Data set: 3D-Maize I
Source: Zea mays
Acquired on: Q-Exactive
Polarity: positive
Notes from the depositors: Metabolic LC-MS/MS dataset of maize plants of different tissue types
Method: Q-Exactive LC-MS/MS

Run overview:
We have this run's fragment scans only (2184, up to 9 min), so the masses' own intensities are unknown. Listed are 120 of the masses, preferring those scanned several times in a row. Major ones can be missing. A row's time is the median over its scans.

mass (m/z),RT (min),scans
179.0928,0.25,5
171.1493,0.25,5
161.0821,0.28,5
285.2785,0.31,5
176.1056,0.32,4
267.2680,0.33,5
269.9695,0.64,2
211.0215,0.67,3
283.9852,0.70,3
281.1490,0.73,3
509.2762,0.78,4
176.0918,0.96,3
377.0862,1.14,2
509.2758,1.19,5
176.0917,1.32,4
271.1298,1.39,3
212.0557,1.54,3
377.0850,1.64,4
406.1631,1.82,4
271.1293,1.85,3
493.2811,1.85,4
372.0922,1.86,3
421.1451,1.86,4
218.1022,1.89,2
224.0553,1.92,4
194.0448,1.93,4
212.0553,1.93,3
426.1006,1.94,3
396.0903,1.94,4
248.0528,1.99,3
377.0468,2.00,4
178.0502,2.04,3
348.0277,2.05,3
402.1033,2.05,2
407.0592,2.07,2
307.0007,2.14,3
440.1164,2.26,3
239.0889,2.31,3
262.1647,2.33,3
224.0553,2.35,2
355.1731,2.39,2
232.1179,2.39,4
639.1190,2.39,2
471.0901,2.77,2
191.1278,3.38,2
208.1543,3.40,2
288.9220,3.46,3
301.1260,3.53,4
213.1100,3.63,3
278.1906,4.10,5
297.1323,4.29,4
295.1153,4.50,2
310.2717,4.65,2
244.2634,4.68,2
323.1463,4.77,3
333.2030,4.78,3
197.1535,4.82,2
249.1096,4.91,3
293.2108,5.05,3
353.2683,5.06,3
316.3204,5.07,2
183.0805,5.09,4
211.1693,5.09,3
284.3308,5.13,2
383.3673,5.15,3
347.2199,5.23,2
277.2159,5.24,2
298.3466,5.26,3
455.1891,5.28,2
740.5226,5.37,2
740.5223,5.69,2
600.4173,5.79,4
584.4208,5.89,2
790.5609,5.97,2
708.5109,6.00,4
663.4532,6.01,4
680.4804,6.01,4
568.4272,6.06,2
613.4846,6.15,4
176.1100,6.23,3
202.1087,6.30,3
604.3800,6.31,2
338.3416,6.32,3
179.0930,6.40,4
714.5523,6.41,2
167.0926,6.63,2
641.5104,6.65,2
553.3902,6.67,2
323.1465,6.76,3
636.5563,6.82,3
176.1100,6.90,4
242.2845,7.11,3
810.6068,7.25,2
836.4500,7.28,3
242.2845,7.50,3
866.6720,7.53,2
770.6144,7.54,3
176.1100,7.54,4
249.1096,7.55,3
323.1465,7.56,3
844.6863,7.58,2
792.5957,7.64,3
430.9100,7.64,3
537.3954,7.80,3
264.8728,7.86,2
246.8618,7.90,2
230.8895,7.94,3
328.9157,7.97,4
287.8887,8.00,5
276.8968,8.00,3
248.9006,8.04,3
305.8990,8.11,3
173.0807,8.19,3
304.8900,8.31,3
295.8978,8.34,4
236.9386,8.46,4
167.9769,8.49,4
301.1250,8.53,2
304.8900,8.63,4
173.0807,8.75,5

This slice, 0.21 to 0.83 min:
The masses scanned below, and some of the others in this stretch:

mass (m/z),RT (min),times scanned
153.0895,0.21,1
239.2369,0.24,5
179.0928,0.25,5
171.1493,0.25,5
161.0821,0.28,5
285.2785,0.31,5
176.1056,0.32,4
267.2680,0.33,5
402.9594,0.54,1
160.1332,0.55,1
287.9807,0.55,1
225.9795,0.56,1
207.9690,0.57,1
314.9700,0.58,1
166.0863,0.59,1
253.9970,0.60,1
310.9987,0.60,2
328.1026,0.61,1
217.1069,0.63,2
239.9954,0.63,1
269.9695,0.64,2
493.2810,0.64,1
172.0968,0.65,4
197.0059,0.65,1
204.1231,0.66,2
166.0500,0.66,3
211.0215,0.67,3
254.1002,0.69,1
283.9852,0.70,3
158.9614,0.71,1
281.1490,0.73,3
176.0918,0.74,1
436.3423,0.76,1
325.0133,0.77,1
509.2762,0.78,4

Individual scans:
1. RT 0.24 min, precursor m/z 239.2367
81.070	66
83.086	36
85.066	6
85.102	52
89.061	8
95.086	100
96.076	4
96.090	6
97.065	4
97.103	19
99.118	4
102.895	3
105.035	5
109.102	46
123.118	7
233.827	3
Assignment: The ion is C16H31O+. Likely class: Fatty Acyls.
Peak assignments: 81.070 = C6H9+; 83.086 = C6H11+; 85.066 = C5H9O+; 85.102 = C6H13+; 95.086 = C7H11+; 99.118 = C7H15+; 109.102 = C8H13+; 123.118 = C9H15+

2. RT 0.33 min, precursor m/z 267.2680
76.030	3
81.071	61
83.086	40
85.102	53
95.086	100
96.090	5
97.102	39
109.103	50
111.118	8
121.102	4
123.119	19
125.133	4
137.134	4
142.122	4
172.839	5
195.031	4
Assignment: The ion is C18H35O+. Likely class: Fatty Acyls.
Candidates for C18H36O2 [M+H-H2O]+, with the chance of each: stearic acid, CCCCCCCCCCCCCCCCCC(=O)O 10%; something else 90%
Peak assignments: 81.071 = C6H9+; 83.086 = C6H11+; 85.102 = C6H13+; 95.086 = C7H11+; 97.102 = C7H13+; 125.133 = C9H17+

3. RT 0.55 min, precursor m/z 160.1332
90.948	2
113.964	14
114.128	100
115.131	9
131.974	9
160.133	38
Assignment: The ion is C8H18NO2+. Likely class: Carboxylic acids and derivatives.
Peak assignments: 114.128 = C7H16N+ loss of CH2O2; 160.133 = precursor

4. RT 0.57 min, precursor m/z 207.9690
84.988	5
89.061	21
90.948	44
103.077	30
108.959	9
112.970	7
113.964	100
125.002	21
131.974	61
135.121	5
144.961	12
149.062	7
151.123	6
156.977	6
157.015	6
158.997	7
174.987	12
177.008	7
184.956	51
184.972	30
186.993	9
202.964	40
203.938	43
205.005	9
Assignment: Likely inorganic or metal-containing ion.

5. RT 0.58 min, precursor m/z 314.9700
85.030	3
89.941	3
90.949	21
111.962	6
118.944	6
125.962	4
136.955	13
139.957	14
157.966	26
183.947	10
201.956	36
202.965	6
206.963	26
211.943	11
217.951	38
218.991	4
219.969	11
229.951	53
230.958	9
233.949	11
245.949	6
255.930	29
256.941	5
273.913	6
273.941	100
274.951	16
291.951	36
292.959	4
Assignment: Likely inorganic or metal-containing ion.

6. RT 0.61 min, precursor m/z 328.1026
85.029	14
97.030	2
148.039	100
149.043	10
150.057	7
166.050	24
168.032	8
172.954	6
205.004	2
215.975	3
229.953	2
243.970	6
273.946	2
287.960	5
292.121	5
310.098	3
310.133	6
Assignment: Likely formula C14H17NO8 ([M+H]+, ion C14H18NO8+).
Peak assignments: 85.029 = C4H5O2+; 148.039 = C8H6NO2+; 166.050 = C8H8NO3+

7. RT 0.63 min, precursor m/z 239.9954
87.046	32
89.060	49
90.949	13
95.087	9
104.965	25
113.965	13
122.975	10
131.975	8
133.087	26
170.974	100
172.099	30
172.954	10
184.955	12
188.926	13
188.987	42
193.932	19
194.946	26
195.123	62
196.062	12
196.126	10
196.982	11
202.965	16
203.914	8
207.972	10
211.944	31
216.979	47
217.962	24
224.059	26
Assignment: Likely inorganic or metal-containing ion.

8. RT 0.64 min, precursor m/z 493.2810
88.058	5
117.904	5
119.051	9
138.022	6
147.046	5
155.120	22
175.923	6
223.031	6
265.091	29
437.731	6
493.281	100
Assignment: The ion is C28H37N4O4+. A better scan would help confirm this.

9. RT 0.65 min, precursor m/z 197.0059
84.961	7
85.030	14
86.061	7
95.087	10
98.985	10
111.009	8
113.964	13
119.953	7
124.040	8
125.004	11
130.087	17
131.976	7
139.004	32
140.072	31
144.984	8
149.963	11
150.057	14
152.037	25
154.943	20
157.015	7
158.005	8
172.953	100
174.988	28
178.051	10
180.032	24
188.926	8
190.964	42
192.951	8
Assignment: Formula: undetermined. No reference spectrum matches.

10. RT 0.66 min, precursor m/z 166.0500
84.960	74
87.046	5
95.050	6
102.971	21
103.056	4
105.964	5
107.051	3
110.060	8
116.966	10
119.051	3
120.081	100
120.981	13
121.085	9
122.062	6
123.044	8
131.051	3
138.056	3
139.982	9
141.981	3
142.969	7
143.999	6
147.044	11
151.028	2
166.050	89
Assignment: Tentative composition C8H8NO3+. A better scan would help confirm this. Much of the strong signal is not assigned to this ion.

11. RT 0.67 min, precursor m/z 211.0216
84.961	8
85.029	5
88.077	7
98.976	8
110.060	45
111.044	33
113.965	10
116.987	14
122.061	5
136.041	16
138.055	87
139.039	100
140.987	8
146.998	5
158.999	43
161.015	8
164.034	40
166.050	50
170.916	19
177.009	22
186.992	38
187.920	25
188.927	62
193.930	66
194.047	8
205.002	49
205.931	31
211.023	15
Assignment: The ion is C7H8NaO6+. Another ion of the same compound would help confirm this. Much of the strong signal is not assigned to this ion.

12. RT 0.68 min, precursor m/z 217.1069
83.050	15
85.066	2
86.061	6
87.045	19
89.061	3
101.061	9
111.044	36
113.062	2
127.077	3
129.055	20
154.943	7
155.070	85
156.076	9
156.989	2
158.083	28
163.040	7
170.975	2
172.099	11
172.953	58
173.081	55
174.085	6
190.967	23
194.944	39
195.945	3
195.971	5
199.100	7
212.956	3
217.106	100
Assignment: Small ions: 111.044 C6H7O2+, 83.050 C5H7O+. Formula: undetermined. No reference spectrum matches.

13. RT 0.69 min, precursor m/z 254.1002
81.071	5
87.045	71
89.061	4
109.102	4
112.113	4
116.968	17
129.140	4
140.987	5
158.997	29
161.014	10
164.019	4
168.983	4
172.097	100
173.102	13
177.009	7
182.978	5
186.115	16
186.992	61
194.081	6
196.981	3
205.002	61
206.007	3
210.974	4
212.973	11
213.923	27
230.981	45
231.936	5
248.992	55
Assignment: Likely formula C10H17NO5 ([M+Na]+, ion C10H17NNaO5+). Much of the strong signal is not assigned to this ion.

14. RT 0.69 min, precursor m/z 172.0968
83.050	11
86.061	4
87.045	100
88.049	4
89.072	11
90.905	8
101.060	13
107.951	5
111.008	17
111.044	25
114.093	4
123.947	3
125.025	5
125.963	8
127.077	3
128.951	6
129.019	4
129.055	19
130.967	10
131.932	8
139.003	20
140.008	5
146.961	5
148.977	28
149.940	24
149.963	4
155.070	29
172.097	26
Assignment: Tentative composition C8H14NO3+. May be an in-source fragment.
Peak assignments: 83.050 = C5H7O+ loss of C3H7NO2; 86.061 = C4H8NO+ loss of C4H6O2; 87.045 = C4H7O2+ loss of C4H7NO; 101.060 = C5H9O2+ loss of C3H5NO; 111.044 = C6H7O2+ loss of C2H7NO; 129.055 = C6H9O3+ loss of C2H5N; 155.070 = C8H11O3+ loss of NH3; 172.097 = precursor

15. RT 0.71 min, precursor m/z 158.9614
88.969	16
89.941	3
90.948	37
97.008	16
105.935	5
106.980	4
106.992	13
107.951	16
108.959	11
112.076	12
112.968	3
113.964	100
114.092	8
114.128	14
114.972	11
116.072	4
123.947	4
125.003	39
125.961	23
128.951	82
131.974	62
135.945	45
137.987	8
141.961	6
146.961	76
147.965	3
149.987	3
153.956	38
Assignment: Likely salt cluster ion.

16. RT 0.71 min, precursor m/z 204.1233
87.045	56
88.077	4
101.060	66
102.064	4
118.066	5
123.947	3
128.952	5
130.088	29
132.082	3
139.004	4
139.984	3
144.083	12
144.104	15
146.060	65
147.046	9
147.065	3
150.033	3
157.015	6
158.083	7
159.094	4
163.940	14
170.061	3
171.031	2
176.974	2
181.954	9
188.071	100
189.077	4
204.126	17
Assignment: Tentative composition C9H18NO4+. Much of the strong signal is not assigned to this ion.

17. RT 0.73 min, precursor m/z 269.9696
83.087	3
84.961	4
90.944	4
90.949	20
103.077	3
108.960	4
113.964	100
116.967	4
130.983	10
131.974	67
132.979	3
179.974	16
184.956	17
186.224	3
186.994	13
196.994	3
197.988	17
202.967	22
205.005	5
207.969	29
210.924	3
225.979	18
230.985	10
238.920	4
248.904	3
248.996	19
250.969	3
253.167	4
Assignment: Likely inorganic or metal-containing ion.

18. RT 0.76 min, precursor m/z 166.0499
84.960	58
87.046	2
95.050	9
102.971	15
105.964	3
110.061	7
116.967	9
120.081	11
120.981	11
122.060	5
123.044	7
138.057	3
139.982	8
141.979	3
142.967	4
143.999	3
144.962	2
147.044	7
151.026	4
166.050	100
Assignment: Likely metal adduct ion.

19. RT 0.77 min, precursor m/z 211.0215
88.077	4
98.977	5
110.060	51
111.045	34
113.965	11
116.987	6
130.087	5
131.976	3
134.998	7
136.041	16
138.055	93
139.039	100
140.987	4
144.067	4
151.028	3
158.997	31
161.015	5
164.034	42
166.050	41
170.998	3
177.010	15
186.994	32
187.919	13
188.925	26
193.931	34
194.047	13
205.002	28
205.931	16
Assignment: The ion is C7H8NaO6+. Another ion of the same compound would help confirm this. Much of the strong signal is not assigned to this ion.

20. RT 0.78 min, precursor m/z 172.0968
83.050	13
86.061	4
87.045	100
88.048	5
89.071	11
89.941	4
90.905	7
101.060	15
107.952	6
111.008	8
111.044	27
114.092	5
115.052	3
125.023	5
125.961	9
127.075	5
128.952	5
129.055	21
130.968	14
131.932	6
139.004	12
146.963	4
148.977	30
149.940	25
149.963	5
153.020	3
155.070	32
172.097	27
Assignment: Tentative composition C8H14NO3+. May be an in-source fragment.
Peak assignments: 83.050 = C5H7O+ loss of C3H7NO2; 86.061 = C4H8NO+ loss of C4H6O2; 87.045 = C4H7O2+ loss of C4H7NO; 101.060 = C5H9O2+ loss of C3H5NO; 111.044 = C6H7O2+ loss of C2H7NO; 114.092 = C6H12NO+ loss of C2H2O2; 127.075 = C7H11O2+ loss of CH3NO; 129.055 = C6H9O3+ loss of C2H5N; 155.070 = C8H11O3+ loss of NH3; 172.097 = precursor

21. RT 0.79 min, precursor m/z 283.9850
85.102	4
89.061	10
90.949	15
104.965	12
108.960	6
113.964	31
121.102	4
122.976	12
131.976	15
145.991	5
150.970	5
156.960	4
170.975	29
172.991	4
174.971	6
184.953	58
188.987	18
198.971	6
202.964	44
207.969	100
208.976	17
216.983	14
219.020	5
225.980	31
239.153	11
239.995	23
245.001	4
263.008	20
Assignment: Likely inorganic or metal-containing ion.

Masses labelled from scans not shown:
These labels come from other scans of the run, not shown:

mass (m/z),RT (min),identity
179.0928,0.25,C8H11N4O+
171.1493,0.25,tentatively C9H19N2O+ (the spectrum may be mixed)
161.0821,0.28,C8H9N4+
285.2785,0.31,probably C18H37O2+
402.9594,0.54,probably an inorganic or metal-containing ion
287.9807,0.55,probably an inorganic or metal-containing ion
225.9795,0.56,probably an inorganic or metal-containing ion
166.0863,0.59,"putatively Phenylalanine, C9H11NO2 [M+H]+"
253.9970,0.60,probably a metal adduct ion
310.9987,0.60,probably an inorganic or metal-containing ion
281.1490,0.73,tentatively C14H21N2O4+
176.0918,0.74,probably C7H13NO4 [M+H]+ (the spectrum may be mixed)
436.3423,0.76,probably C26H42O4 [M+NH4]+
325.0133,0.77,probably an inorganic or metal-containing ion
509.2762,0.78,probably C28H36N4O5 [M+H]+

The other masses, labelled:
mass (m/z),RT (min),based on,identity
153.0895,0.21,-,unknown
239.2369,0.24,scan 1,C16H31O+
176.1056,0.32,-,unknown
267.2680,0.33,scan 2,C18H35O+
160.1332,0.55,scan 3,C8H18NO2+
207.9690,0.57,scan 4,probably an inorganic or metal-containing ion
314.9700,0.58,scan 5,probably an inorganic or metal-containing ion
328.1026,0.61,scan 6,probably C14H17NO8 [M+H]+
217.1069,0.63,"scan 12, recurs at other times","unknown (perhaps background, or a peak's tail)"
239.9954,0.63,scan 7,probably an inorganic or metal-containing ion
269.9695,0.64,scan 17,probably an inorganic or metal-containing ion
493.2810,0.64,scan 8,probably C28H37N4O4+
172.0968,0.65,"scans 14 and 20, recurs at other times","tentatively C8H14NO3+ (perhaps background, or a peak's tail)"
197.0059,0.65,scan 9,unknown
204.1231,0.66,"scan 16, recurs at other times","tentatively C9H18NO4+ (the spectrum may be mixed) (perhaps background, or a peak's tail)"
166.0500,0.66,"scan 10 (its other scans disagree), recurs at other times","tentatively C8H8NO3+ (the spectrum may be mixed) (perhaps background, or a peak's tail)"
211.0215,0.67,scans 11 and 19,probably C7H8NaO6+ (the spectrum may be mixed)
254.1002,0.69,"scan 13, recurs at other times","probably C10H17NO5 [M+Na]+ (the spectrum may be mixed) (perhaps background, or a peak's tail)"
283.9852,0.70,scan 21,probably an inorganic or metal-containing ion
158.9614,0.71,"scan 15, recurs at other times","probably a salt cluster ion (perhaps background, or a peak's tail)"